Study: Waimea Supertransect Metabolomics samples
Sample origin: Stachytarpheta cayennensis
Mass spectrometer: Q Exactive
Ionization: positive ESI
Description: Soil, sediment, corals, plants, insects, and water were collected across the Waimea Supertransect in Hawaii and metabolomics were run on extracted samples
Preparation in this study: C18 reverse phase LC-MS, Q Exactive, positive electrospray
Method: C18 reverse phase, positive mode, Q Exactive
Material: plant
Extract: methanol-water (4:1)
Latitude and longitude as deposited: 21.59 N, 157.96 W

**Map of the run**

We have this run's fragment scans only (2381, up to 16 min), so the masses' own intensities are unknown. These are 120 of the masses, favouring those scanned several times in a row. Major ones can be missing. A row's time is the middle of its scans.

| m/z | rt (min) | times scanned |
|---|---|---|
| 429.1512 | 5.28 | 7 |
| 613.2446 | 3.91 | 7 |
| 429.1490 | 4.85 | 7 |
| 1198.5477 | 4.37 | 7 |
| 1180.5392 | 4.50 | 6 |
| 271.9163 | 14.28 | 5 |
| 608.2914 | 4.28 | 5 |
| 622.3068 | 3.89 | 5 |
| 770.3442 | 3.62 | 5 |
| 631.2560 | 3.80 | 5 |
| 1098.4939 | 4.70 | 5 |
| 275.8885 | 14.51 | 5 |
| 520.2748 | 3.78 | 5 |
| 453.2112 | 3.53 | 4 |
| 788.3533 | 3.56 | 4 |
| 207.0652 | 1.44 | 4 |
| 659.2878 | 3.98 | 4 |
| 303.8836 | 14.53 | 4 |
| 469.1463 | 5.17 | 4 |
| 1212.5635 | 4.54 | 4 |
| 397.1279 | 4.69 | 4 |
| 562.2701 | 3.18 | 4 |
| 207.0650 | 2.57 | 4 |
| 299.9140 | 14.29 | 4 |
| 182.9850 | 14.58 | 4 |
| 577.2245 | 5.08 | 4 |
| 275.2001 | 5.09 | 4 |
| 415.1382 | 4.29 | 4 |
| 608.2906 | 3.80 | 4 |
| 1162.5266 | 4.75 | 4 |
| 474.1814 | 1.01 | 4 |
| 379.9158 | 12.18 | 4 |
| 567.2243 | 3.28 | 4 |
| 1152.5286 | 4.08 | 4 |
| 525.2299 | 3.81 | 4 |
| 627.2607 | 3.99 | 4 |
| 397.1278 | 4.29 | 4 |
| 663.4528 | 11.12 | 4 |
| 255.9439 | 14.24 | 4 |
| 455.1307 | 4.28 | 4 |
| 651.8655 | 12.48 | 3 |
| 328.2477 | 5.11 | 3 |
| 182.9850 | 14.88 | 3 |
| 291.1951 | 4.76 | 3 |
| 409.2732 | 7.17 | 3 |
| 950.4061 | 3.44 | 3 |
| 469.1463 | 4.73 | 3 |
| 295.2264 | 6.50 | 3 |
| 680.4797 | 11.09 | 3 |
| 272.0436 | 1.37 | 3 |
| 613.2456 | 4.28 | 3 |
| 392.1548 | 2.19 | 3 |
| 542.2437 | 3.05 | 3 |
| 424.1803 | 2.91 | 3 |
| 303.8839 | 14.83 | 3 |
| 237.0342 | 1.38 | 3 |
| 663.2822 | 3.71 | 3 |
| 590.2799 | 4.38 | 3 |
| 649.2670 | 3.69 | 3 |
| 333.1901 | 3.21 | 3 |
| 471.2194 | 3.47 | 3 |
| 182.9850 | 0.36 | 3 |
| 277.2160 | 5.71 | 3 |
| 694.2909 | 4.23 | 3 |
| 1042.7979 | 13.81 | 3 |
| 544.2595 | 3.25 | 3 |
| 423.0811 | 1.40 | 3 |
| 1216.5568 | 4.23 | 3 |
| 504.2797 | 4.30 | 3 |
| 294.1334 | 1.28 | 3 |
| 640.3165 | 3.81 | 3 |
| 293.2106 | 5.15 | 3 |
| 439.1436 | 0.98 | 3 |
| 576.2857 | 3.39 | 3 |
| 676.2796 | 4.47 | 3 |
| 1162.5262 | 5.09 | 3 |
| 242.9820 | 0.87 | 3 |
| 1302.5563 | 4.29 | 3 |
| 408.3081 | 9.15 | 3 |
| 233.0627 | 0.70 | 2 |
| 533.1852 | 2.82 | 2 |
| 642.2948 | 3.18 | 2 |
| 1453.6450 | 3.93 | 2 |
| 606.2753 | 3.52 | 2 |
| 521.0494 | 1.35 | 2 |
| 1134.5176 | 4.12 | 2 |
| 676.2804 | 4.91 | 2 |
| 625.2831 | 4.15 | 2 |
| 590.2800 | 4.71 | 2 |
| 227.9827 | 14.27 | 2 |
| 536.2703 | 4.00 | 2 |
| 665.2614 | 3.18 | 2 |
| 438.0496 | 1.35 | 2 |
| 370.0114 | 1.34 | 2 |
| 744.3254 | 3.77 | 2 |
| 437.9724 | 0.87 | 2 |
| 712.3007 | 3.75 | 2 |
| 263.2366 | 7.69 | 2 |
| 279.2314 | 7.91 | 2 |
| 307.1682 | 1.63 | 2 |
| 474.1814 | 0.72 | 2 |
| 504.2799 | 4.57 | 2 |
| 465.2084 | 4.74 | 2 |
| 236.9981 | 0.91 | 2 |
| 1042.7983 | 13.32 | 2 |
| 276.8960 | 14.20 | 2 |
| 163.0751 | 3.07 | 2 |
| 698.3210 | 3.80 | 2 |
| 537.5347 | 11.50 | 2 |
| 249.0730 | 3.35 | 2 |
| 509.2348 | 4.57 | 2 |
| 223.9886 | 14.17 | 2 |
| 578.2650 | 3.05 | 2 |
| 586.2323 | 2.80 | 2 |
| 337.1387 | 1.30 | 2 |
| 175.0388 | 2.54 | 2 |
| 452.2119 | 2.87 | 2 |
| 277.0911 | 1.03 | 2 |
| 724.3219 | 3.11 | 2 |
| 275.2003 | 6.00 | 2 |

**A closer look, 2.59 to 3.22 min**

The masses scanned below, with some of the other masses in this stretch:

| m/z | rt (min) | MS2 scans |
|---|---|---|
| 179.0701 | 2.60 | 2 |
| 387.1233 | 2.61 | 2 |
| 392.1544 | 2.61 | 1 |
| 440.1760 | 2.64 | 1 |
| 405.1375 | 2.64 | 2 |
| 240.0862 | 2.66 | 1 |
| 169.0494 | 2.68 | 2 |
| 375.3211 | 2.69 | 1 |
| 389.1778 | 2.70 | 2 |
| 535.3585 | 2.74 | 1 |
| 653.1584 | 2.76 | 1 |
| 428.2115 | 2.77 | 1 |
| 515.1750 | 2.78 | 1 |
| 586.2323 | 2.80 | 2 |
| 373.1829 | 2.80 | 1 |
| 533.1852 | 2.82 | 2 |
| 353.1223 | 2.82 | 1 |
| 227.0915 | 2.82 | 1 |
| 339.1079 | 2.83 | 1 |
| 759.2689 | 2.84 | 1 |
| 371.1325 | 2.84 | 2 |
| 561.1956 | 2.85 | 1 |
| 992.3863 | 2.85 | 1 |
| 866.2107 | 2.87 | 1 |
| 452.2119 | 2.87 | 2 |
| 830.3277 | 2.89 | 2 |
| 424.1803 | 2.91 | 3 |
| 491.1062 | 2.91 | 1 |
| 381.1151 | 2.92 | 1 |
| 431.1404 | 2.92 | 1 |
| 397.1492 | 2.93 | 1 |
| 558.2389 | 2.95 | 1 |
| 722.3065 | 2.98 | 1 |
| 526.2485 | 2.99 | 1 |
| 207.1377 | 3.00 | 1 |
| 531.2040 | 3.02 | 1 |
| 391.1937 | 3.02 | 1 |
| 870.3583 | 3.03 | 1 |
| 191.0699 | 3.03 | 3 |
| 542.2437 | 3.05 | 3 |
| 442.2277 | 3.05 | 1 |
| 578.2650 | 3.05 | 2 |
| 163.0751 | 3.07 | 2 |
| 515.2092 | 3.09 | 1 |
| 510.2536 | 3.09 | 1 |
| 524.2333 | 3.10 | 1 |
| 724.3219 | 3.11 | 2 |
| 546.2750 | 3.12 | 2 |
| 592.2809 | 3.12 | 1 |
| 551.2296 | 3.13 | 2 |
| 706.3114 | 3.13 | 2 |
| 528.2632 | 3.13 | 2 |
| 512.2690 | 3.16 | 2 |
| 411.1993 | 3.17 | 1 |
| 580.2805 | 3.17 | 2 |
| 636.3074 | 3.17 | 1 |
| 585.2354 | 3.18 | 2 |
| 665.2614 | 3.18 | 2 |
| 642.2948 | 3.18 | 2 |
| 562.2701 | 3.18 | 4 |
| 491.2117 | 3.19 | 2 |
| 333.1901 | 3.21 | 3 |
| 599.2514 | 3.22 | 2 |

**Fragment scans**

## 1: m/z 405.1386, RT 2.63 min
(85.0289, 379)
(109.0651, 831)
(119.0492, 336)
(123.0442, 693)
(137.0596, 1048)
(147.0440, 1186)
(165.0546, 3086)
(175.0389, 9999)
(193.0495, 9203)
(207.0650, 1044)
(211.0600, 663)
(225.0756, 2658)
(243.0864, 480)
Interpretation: Likely formula C17H24O11 ([M+H]+, ion C17H25O11+).
Assigned peaks:
  m/z 109.0651 C7H9O+
  m/z 123.0442 C7H7O2+
  m/z 137.0596 C8H9O2+
  m/z 147.0440 C9H7O2+
  m/z 165.0546 C9H9O3+
  m/z 175.0389 C10H7O3+
  m/z 193.0495 C10H9O4+
  m/z 207.0650 C11H11O4+
  m/z 211.0600 C10H11O5+
  m/z 225.0756 C11H13O5+
  m/z 243.0864 C11H15O6+
Structure candidates for C17H24O11 [M+H]+, most likely first:
  9% COC(=O)C1=COC(OC2OC(CO)C(O)C(O)C2O)C2C1C(=O)CC2(C)O (in silico)
  7% 5,9-epi-7,8-didehydropenstemoside, COC(=O)C1=COC(OC2OC(CO)C(O)C(O)C2O)C2C(C)=CC(O)C12O
  7% Feretoside, COC(=O)C1=COC(OC2OC(CO)C(O)C(O)C2O)C2C(CO)=CC(O)C12
  4% COC(=O)C1=COC(OC2OC(CO)C(O)C(O)C2O)C2C1=CC(O)C2(C)O
  3% COC(=O)C1=COC(OC2OC(CO)C(O)C(O)C2O)C2C1(O)CC1OC12C
  70% none of these

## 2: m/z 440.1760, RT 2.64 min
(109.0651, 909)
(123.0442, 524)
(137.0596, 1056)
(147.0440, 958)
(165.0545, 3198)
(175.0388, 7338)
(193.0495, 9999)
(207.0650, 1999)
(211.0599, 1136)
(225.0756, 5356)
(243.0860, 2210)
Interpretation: Likely formula C17H26O12 ([M+NH4]+, ion C17H30NO12+).
Assigned peaks:
  m/z 109.0651 C7H9O+
  m/z 123.0442 C7H7O2+
  m/z 137.0596 C8H9O2+
  m/z 147.0440 C9H7O2+
  m/z 165.0545 C9H9O3+
  m/z 175.0388 C10H7O3+
  m/z 193.0495 C10H9O4+
  m/z 207.0650 C11H11O4+
  m/z 211.0599 C10H11O5+
  m/z 225.0756 C11H13O5+
  m/z 243.0860 C11H15O6+
Structure candidates for C17H26O12 [M+NH4]+, most likely first:
  15% Lamiide, COC(=O)C1=COC(OC2OC(CO)C(O)C(O)C2O)C2C1(O)CC(O)C2(C)O
  5% COC(=O)C1=COC(OC2OC(CO)C(O)C(O)C2O)C2C(C)(O)CC(O)C12O
  3% COC(=O)C1=COC(OC2OC(CO)C(O)C(O)C2O)C2C(C)C(O)C(O)C12O
  77% none of these

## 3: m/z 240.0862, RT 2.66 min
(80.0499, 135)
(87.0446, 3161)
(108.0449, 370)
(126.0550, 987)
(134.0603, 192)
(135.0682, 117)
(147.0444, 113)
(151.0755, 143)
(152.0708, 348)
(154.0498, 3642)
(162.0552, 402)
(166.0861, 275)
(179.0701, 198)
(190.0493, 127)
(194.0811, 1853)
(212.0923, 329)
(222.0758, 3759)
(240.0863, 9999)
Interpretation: Likely formula C11H13NO5 ([M+H]+, ion C11H14NO5+).
Assigned peaks:
  m/z 87.0446 C4H7O2+
  m/z 108.0449 C6H6NO+
  m/z 126.0550 C6H8NO2+
  m/z 134.0603 C8H8NO+
  m/z 152.0708 C8H10NO2+
  m/z 154.0498 C7H8NO3+
  m/z 162.0552 C9H8NO2+
  m/z 166.0861 C9H12NO2+
  m/z 179.0701 C10H11O3+
  m/z 194.0811 C10H12NO3+
  m/z 212.0923 C10H14NO4+
  m/z 222.0758 C11H12NO4+
  m/z 240.0863 C11H14NO5+ (precursor)

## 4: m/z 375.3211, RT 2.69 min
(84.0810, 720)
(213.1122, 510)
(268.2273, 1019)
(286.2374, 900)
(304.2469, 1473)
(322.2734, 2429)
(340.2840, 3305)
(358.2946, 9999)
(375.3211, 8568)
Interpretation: Ion formula C20H43N2O4+; adduct and structure open.
Assigned peaks:
  m/z 84.0810 C5H10N+
  m/z 286.2374 C16H32NO3+
  m/z 322.2734 C20H36NO2+
  m/z 340.2840 C20H38NO3+
  m/z 358.2946 C20H40NO4+
  m/z 375.3211 C20H43N2O4+ (precursor)

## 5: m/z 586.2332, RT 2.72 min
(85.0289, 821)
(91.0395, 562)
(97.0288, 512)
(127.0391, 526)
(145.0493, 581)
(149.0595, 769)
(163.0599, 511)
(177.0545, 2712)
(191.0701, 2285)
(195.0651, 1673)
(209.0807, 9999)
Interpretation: Likely formula C23H36O16 ([M+NH4]+, ion C23H40NO16+).
Assigned peaks:
  m/z 85.0289 C4H5O2+
  m/z 91.0395 C3H7O3+
  m/z 97.0288 C5H5O2+
  m/z 127.0391 C6H7O3+
  m/z 145.0493 C6H9O4+
  m/z 149.0595 C9H9O2+
  m/z 163.0599 C6H11O5+
  m/z 177.0545 C10H9O3+
  m/z 191.0701 C11H11O3+
  m/z 195.0651 C10H11O4+
  m/z 209.0807 C11H13O4+
Structure candidates for C23H36O16 [M+NH4]+, most likely first:
  12% COC(=O)C1=COC(OC2OC(COC3OC(CO)C(O)C(O)C3O)C(O)C(O)C2O)C2C(C)(O)CCC12O
  6% COC(=O)C1=COC(OC2OC(COC3OC(CO)C(O)C(O)C3O)C(O)C(O)C2O)C2C(C)C(O)CC12O
  82% none of these

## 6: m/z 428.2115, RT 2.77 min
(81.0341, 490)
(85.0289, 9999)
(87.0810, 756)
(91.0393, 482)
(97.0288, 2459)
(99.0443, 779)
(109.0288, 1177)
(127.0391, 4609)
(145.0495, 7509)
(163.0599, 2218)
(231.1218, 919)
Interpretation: Likely formula C17H30O11 ([M+NH4]+, ion C17H34NO11+). Likely class: Fatty Acyls.
Assigned peaks:
  m/z 81.0341 C5H5O+
  m/z 85.0289 C4H5O2+
  m/z 87.0810 C5H11O+
  m/z 91.0393 C3H7O3+
  m/z 97.0288 C5H5O2+
  m/z 99.0443 C5H7O2+
  m/z 109.0288 C6H5O2+
  m/z 127.0391 C6H7O3+
  m/z 145.0495 C6H9O4+
  m/z 163.0599 C6H11O5+
Structure candidates for C17H30O11 [M+NH4]+, most likely first:
  35% CC(C)=CCOC1OC(COC2OC(CO)C(O)C(O)C2O)C(O)C(O)C1O
  3% Lentztrehalose B, CC(C)=CCOC1C(CO)OC(OC2OC(CO)C(O)C(O)C2O)C(O)C1O
  62% none of these

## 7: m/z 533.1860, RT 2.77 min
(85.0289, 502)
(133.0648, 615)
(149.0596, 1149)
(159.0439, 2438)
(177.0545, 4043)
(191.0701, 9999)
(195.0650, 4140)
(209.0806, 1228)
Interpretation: Ion formula C23H33O14+; adduct and structure open. Likely class: Prenol lipids.
Assigned peaks:
  m/z 85.0289 C4H5O2+
  m/z 133.0648 C9H9O+
  m/z 149.0596 C9H9O2+
  m/z 159.0439 C10H7O2+
  m/z 177.0545 C10H9O3+
  m/z 191.0701 C11H11O3+
  m/z 195.0650 C10H11O4+
  m/z 209.0806 C11H13O4+
Structure candidates, most likely first:
  5% COC(=O)C1=COC(OC2OC(COC3OC(CO)C(O)C(O)C3O)C(O)C(O)C2O)C2C1C=CC2(C)O as [M+H-H2O]+ (in silico)
  4% COC(=O)C1=COC(OC2OC(CO)C(O)C(O)C2O)C2C1C=CC2(C)OC1OC(CO)C(O)C(O)C1O as [M+H-H2O]+ (in silico)
  3% COC(=O)C1=COC(OC2OC(COC(C)=O)C(O)C(O)C2O)C2C1C(OC(C)=O)CC2(C)OC(C)=O as [M+H]+
  88% none of these

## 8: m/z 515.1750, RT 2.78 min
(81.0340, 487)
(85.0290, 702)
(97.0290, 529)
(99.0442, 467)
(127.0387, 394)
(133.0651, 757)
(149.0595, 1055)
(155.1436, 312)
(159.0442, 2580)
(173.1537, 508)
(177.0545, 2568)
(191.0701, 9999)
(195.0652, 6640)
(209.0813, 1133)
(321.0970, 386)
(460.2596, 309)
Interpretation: Ion formula C23H31O13+; adduct and structure open.
Assigned peaks:
  m/z 81.0340 C5H5O+
  m/z 85.0290 C4H5O2+
  m/z 97.0290 C5H5O2+
  m/z 99.0442 C5H7O2+
  m/z 133.0651 C9H9O+
  m/z 149.0595 C9H9O2+
  m/z 159.0442 C10H7O2+
  m/z 173.1537 C10H21O2+
  m/z 177.0545 C10H9O3+
  m/z 191.0701 C11H11O3+
  m/z 195.0652 C10H11O4+
  m/z 209.0813 C11H13O4+

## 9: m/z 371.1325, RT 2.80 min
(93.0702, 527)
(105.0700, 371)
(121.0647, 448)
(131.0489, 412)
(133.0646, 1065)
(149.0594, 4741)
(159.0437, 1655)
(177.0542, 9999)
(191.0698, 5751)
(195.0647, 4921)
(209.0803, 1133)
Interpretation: Ion formula C17H23O9+; adduct and structure open.
Assigned peaks:
  m/z 93.0702 C7H9+
  m/z 121.0647 C8H9O+
  m/z 131.0489 C9H7O+
  m/z 133.0646 C9H9O+
  m/z 149.0594 C9H9O2+
  m/z 159.0437 C10H7O2+
  m/z 177.0542 C10H9O3+
  m/z 191.0698 C11H11O3+
  m/z 195.0647 C10H11O4+
  m/z 209.0803 C11H13O4+

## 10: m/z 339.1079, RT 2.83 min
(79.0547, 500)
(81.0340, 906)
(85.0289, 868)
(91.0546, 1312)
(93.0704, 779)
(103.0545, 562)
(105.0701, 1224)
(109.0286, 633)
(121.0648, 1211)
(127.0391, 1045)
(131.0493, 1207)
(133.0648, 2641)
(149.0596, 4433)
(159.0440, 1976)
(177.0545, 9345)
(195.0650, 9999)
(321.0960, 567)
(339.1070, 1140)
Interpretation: Ion formula C16H19O8+; adduct and structure open.
Assigned peaks:
  m/z 79.0547 C6H7+
  m/z 81.0340 C5H5O+
  m/z 85.0289 C4H5O2+
  m/z 91.0546 C7H7+
  m/z 93.0704 C7H9+
  m/z 103.0545 C8H7+
  m/z 105.0701 C8H9+
  m/z 109.0286 C6H5O2+
  m/z 121.0648 C8H9O+
  m/z 127.0391 C6H7O3+
  m/z 131.0493 C9H7O+
  m/z 133.0648 C9H9O+
  m/z 149.0596 C9H9O2+
  m/z 159.0440 C10H7O2+
  m/z 177.0545 C10H9O3+
  m/z 195.0650 C10H11O4+
  m/z 339.1070 C16H19O8+ (precursor)

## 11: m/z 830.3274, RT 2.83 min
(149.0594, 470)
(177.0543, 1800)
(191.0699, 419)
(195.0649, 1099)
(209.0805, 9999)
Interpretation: Likely formula C17H26O11 ([2M+NH4]+, ion C34H56NO22+). This ion alone may not settle the call.
Assigned peaks:
  m/z 149.0594 C9H9O2+
  m/z 177.0543 C10H9O3+
  m/z 191.0699 C11H11O3+
  m/z 195.0649 C10H11O4+
  m/z 209.0805 C11H13O4+

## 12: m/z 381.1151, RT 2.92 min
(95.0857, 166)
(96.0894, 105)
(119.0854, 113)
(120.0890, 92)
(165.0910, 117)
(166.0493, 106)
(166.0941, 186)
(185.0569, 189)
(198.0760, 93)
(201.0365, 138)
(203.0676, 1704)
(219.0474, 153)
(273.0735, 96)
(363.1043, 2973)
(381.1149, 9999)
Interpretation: Likely formula C16H22O9 ([M+Na]+, ion C16H22NaO9+).
Assigned peaks:
  m/z 95.0857 C7H11+
  m/z 185.0569 C10H10NaO2+
  m/z 201.0365 C6H10NaO6+
  m/z 203.0676 C10H12NaO3+
  m/z 219.0474 C6H12NaO7+
  m/z 363.1043 C16H20NaO8+
  m/z 381.1149 C16H22NaO9+ (precursor)

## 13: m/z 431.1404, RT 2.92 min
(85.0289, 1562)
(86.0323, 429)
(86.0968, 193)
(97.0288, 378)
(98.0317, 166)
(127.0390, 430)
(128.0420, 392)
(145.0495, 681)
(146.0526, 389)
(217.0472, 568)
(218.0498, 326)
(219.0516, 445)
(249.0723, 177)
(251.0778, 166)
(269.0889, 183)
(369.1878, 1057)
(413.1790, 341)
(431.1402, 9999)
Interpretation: Precursor loses C6H10O5 to 269.0889, C6H12O6 to 251.0778. Small ions: 145.0495 C6H9O4+, 127.0390 C6H7O3+, 97.0288 C5H5O2+, 86.0968 C5H12N+, 85.0289 C4H5O2+.

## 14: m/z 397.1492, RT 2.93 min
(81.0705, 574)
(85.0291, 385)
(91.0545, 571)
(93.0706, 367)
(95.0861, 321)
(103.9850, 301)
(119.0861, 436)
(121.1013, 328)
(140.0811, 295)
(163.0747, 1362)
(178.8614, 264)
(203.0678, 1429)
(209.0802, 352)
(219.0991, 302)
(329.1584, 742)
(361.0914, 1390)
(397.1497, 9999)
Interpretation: Tentative composition C19H25O9+. This ion alone may not settle the call.

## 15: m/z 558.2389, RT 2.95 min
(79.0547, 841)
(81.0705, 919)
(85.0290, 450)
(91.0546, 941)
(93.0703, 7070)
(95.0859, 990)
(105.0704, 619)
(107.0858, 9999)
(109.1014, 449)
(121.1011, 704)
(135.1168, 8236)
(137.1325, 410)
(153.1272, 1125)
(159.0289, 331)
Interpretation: Tentative composition C22H40NO15+. This ion alone may not settle the call.
Assigned peaks:
  m/z 79.0547 C6H7+
  m/z 81.0705 C6H9+
  m/z 85.0290 C4H5O2+
  m/z 91.0546 C7H7+
  m/z 93.0703 C7H9+
  m/z 95.0859 C7H11+
  m/z 105.0704 C8H9+
  m/z 107.0858 C8H11+
  m/z 109.1014 C8H13+
  m/z 121.1011 C9H13+
  m/z 135.1168 C10H15+
  m/z 137.1325 C10H17+
  m/z 153.1272 C10H17O+

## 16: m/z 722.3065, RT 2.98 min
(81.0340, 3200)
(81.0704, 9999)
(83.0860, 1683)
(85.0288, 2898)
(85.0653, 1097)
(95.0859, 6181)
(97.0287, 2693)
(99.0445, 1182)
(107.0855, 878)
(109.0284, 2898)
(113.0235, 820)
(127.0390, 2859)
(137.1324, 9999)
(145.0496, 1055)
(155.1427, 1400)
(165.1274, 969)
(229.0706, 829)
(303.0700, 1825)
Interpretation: Tentative formulas, best first: C28H52NO20+ 0.78. Under C28H52NO20+: peaks explained: 229.0706 C10H13O6+, 165.1274 C11H17O+, 155.1427 C10H19O+, 145.0496 C6H9O4+, 137.1324 C10H17+, 127.0390 C6H7O3+, 113.0235 C5H5O3+, 109.0284 C6H5O2+, 107.0855 C8H11+, 99.0445 C5H7O2+, 97.0287 C5H5O2+, 95.0859 C7H11+, 85.0653 C5H9O+, 85.0288 C4H5O2+, 83.0860 C6H11+, 81.0704 C6H9+, 81.0340 C5H5O+.

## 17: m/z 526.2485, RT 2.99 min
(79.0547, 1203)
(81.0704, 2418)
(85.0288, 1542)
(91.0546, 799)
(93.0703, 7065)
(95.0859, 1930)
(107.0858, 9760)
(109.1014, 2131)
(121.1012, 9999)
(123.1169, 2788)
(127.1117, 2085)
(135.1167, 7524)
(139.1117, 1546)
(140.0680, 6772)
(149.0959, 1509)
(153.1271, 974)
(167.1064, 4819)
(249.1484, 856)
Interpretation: Likely formula C22H36O13 ([M+NH4]+, ion C22H40NO13+).
Assigned peaks:
  m/z 79.0547 C6H7+
  m/z 81.0704 C6H9+
  m/z 85.0288 C4H5O2+
  m/z 91.0546 C7H7+
  m/z 93.0703 C7H9+
  m/z 95.0859 C7H11+
  m/z 107.0858 C8H11+
  m/z 109.1014 C8H13+
  m/z 121.1012 C9H13+
  m/z 123.1169 C9H15+
  m/z 127.1117 C8H15O+
  m/z 135.1167 C10H15+
  m/z 139.1117 C9H15O+
  m/z 149.0959 C10H13O+
  m/z 153.1271 C10H17O+
  m/z 167.1064 C10H15O2+
  m/z 249.1484 C15H21O3+

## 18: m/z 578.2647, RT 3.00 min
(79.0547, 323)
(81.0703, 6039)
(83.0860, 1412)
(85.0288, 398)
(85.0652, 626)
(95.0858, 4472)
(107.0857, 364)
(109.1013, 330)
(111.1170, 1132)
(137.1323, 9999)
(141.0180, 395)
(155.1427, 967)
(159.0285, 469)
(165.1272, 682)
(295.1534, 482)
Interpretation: Ion formula C22H44NO16+; adduct and structure open. This ion alone may not settle the call.
Assigned peaks:
  m/z 81.0703 C6H9+
  m/z 83.0860 C6H11+
  m/z 85.0652 C5H9O+
  m/z 95.0858 C7H11+
  m/z 111.1170 C8H15+
  m/z 137.1323 C10H17+
  m/z 155.1427 C10H19O+
  m/z 159.0285 C6H7O5+
  m/z 165.1272 C11H17O+
  m/z 295.1534 C16H23O5+

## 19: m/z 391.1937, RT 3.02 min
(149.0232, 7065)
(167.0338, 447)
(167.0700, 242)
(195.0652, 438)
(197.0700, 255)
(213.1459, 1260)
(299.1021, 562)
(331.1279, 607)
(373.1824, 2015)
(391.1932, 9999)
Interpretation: Tentative composition C16H32NaO9+. This ion alone may not settle the call.
Assigned peaks:
  m/z 149.0232 C8H5O3+
  m/z 167.0338 C8H7O4+
  m/z 195.0652 C10H11O4+
  m/z 213.1459 C10H22NaO3+
  m/z 391.1932 C16H32NaO9+ (precursor)

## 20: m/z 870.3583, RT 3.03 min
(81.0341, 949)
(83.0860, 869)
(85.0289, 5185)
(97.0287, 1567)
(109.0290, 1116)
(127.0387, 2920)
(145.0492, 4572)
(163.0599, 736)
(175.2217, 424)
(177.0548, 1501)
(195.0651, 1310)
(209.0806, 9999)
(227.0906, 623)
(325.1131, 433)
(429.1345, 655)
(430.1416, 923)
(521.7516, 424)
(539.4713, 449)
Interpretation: Small ions: 127.0387 C6H7O3+, 109.0290 C6H5O2+, 97.0287 C5H5O2+, 85.0289 C4H5O2+, 83.0860 C6H11+.

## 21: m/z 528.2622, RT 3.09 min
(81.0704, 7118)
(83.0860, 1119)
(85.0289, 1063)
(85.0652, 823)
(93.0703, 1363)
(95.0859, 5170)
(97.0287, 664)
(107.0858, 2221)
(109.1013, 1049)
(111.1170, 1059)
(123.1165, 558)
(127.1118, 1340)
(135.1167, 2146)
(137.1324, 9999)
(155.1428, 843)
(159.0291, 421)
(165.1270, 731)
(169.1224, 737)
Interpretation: Likely formula C22H38O13 ([M+NH4]+, ion C22H42NO13+).
Assigned peaks:
  m/z 81.0704 C6H9+
  m/z 83.0860 C6H11+
  m/z 85.0289 C4H5O2+
  m/z 85.0652 C5H9O+
  m/z 93.0703 C7H9+
  m/z 95.0859 C7H11+
  m/z 97.0287 C5H5O2+
  m/z 107.0858 C8H11+
  m/z 109.1013 C8H13+
  m/z 111.1170 C8H15+
  m/z 123.1165 C9H15+
  m/z 127.1118 C8H15O+
  m/z 135.1167 C10H15+
  m/z 137.1324 C10H17+
  m/z 155.1428 C10H19O+
  m/z 159.0291 C6H7O5+
  m/z 165.1270 C11H17O+
  m/z 169.1224 C10H17O2+

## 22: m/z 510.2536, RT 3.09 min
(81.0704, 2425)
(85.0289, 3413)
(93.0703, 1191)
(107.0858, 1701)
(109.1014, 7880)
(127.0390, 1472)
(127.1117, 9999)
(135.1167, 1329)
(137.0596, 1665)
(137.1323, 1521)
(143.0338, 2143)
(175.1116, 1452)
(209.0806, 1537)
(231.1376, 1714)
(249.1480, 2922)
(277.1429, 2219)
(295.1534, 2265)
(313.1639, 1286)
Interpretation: Likely formula C22H36O12 ([M+NH4]+, ion C22H40NO12+).
Assigned peaks:
  m/z 81.0704 C6H9+
  m/z 85.0289 C4H5O2+
  m/z 93.0703 C7H9+
  m/z 107.0858 C8H11+
  m/z 109.1014 C8H13+
  m/z 127.0390 C6H7O3+
  m/z 127.1117 C8H15O+
  m/z 135.1167 C10H15+
  m/z 137.0596 C8H9O2+
  m/z 137.1323 C10H17+
  m/z 143.0338 C6H7O4+
  m/z 175.1116 C12H15O+
  m/z 209.0806 C11H13O4+
  m/z 231.1376 C15H19O2+
  m/z 249.1480 C15H21O3+
  m/z 277.1429 C16H21O4+
  m/z 313.1639 C16H25O6+

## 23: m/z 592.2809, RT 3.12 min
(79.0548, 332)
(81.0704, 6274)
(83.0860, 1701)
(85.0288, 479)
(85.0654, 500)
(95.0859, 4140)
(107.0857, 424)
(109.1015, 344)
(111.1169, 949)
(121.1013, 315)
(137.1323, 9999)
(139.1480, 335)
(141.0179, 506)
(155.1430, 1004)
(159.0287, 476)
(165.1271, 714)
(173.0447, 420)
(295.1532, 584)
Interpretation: Small ions: 165.1271 C11H17O+, 155.1430 C10H19O+, 137.1323 C10H17+, 111.1169 C8H15+, 95.0859 C7H11+, 83.0860 C6H11+, 81.0704 C6H9+.

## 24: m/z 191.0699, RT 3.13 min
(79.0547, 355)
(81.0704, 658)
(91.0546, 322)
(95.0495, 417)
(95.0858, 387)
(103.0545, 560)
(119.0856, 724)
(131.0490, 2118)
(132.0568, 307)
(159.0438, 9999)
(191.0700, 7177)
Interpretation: Ion formula C11H11O3+; adduct and structure open.
Assigned peaks:
  m/z 95.0495 C6H7O+
  m/z 103.0545 C8H7+
  m/z 119.0856 C9H11+
  m/z 131.0490 C9H7O+
  m/z 159.0438 C10H7O2+
  m/z 191.0700 C11H11O3+ (precursor)

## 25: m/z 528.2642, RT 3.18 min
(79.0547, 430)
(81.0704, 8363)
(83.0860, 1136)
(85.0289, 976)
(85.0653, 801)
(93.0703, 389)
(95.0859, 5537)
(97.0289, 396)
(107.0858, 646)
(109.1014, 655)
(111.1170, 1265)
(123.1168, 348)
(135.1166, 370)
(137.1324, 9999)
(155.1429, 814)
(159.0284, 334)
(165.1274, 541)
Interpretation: Likely formula C22H38O13 ([M+NH4]+, ion C22H42NO13+).
Assigned peaks:
  m/z 79.0547 C6H7+
  m/z 81.0704 C6H9+
  m/z 83.0860 C6H11+
  m/z 85.0289 C4H5O2+
  m/z 85.0653 C5H9O+
  m/z 95.0859 C7H11+
  m/z 107.0858 C8H11+
  m/z 109.1014 C8H13+
  m/z 111.1170 C8H15+
  m/z 137.1324 C10H17+
  m/z 155.1429 C10H19O+
  m/z 165.1274 C11H17O+

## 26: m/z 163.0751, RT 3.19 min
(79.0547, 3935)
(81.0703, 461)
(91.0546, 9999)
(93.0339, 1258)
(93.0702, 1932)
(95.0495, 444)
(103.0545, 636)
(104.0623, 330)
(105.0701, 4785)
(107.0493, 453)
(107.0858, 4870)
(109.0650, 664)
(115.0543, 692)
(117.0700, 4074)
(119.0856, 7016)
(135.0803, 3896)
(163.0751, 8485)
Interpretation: Ion formula C10H11O2+; adduct and structure open.
Assigned peaks:
  m/z 79.0547 C6H7+
  m/z 81.0703 C6H9+
  m/z 91.0546 C7H7+
  m/z 93.0339 C6H5O+
  m/z 93.0702 C7H9+
  m/z 95.0495 C6H7O+
  m/z 103.0545 C8H7+
  m/z 105.0701 C8H9+
  m/z 107.0493 C7H7O+
  m/z 107.0858 C8H11+
  m/z 109.0650 C7H9O+
  m/z 115.0543 C9H7+
  m/z 117.0700 C9H9+
  m/z 119.0856 C9H11+
  m/z 135.0803 C9H11O+
  m/z 163.0751 C10H11O2+ (precursor)

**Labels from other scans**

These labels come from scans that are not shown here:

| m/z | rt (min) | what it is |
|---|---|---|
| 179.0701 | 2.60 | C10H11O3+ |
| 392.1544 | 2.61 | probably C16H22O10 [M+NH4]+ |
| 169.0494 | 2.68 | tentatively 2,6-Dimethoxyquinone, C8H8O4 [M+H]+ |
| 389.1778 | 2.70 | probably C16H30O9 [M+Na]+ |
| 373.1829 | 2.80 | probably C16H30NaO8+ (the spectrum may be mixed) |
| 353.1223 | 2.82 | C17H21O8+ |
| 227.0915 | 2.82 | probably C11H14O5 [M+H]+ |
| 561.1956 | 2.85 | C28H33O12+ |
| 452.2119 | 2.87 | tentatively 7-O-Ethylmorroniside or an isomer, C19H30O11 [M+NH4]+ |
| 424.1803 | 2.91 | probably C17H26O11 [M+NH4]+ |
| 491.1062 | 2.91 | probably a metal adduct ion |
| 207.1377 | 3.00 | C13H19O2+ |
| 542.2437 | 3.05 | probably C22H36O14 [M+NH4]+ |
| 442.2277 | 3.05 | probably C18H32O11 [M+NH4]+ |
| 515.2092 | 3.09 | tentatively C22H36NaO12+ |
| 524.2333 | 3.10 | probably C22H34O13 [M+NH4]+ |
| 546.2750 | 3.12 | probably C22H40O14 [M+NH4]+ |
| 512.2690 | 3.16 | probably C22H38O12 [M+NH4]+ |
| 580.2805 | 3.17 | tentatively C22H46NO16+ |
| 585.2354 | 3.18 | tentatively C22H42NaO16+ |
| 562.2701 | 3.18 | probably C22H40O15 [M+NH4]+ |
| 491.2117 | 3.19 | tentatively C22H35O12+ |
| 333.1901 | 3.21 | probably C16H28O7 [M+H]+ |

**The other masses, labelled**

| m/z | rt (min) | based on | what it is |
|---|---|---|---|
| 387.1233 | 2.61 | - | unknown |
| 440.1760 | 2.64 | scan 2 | probably C17H26O12 [M+NH4]+ |
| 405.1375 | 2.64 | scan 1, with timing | probably [M+H-H2O]+ of the molecule that gives 440.1760 (C17H26O12) |
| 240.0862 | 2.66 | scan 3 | probably C11H13NO5 [M+H]+ |
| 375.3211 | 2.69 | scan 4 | C20H43N2O4+ |
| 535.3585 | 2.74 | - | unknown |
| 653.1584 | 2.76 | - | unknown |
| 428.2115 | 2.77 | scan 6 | probably C17H30O11 [M+NH4]+ |
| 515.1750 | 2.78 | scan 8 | C23H31O13+ |
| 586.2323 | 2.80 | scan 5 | probably C23H36O16 [M+NH4]+ |
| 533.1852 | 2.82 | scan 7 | C23H33O14+ |
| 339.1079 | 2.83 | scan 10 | C16H19O8+ |
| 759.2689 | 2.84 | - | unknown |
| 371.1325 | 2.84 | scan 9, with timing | probably [M+H-2H2O]+ of the molecule that gives 424.1803 (C17H26O11) |
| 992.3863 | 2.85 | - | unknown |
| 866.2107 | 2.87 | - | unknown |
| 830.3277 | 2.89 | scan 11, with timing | probably [2M+NH4]+ of the molecule that gives 424.1803 (C17H26O11) |
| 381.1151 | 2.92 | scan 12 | probably C16H22O9 [M+Na]+ |
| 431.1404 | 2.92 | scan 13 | unknown |
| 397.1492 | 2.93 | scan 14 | tentatively C19H25O9+ |
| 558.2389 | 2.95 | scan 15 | tentatively C22H40NO15+ |
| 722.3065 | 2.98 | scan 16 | unknown |
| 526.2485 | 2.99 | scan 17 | probably C22H36O13 [M+NH4]+ |
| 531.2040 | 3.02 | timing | probably [M+Na]+ of the molecule that gives 526.2485 (C22H36O13) |
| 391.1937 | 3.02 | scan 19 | tentatively C16H32NaO9+ |
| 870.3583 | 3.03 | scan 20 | unknown |
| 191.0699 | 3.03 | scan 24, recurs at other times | C11H11O3+ (perhaps background, or a peak's tail) |
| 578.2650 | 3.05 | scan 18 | probably C22H44NO16+ |
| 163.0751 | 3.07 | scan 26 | C10H11O2+ |
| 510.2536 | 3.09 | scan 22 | probably C22H36O12 [M+NH4]+ |
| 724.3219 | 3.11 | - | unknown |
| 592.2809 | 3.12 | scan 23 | unknown |
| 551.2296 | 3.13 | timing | probably [M+Na]+ of the molecule that gives 546.2750 (C22H40O14) |
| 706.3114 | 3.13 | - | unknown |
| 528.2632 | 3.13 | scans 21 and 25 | probably C22H38O13 [M+NH4]+ |
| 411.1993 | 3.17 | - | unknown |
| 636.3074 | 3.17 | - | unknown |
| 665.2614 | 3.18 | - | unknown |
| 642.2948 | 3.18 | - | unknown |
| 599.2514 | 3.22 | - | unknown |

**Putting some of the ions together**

- At 2.64 min, 2 masses probably come from one molecule, C17H26O12: 440.1760 [M+NH4]+ and 405.1375 [M+H-H2O]+.
- At 2.91 min, 3 masses probably come from one molecule, C17H26O11: 424.1803 [M+NH4]+, 371.1325 [M+H-2H2O]+ and 830.3277 [2M+NH4]+.
- At 2.99 min, 2 masses probably come from one molecule, C22H36O13: 526.2485 [M+NH4]+ and 531.2040 [M+Na]+.
- At 3.12 min, 2 masses probably come from one molecule, C22H40O14: 546.2750 [M+NH4]+ and 551.2296 [M+Na]+.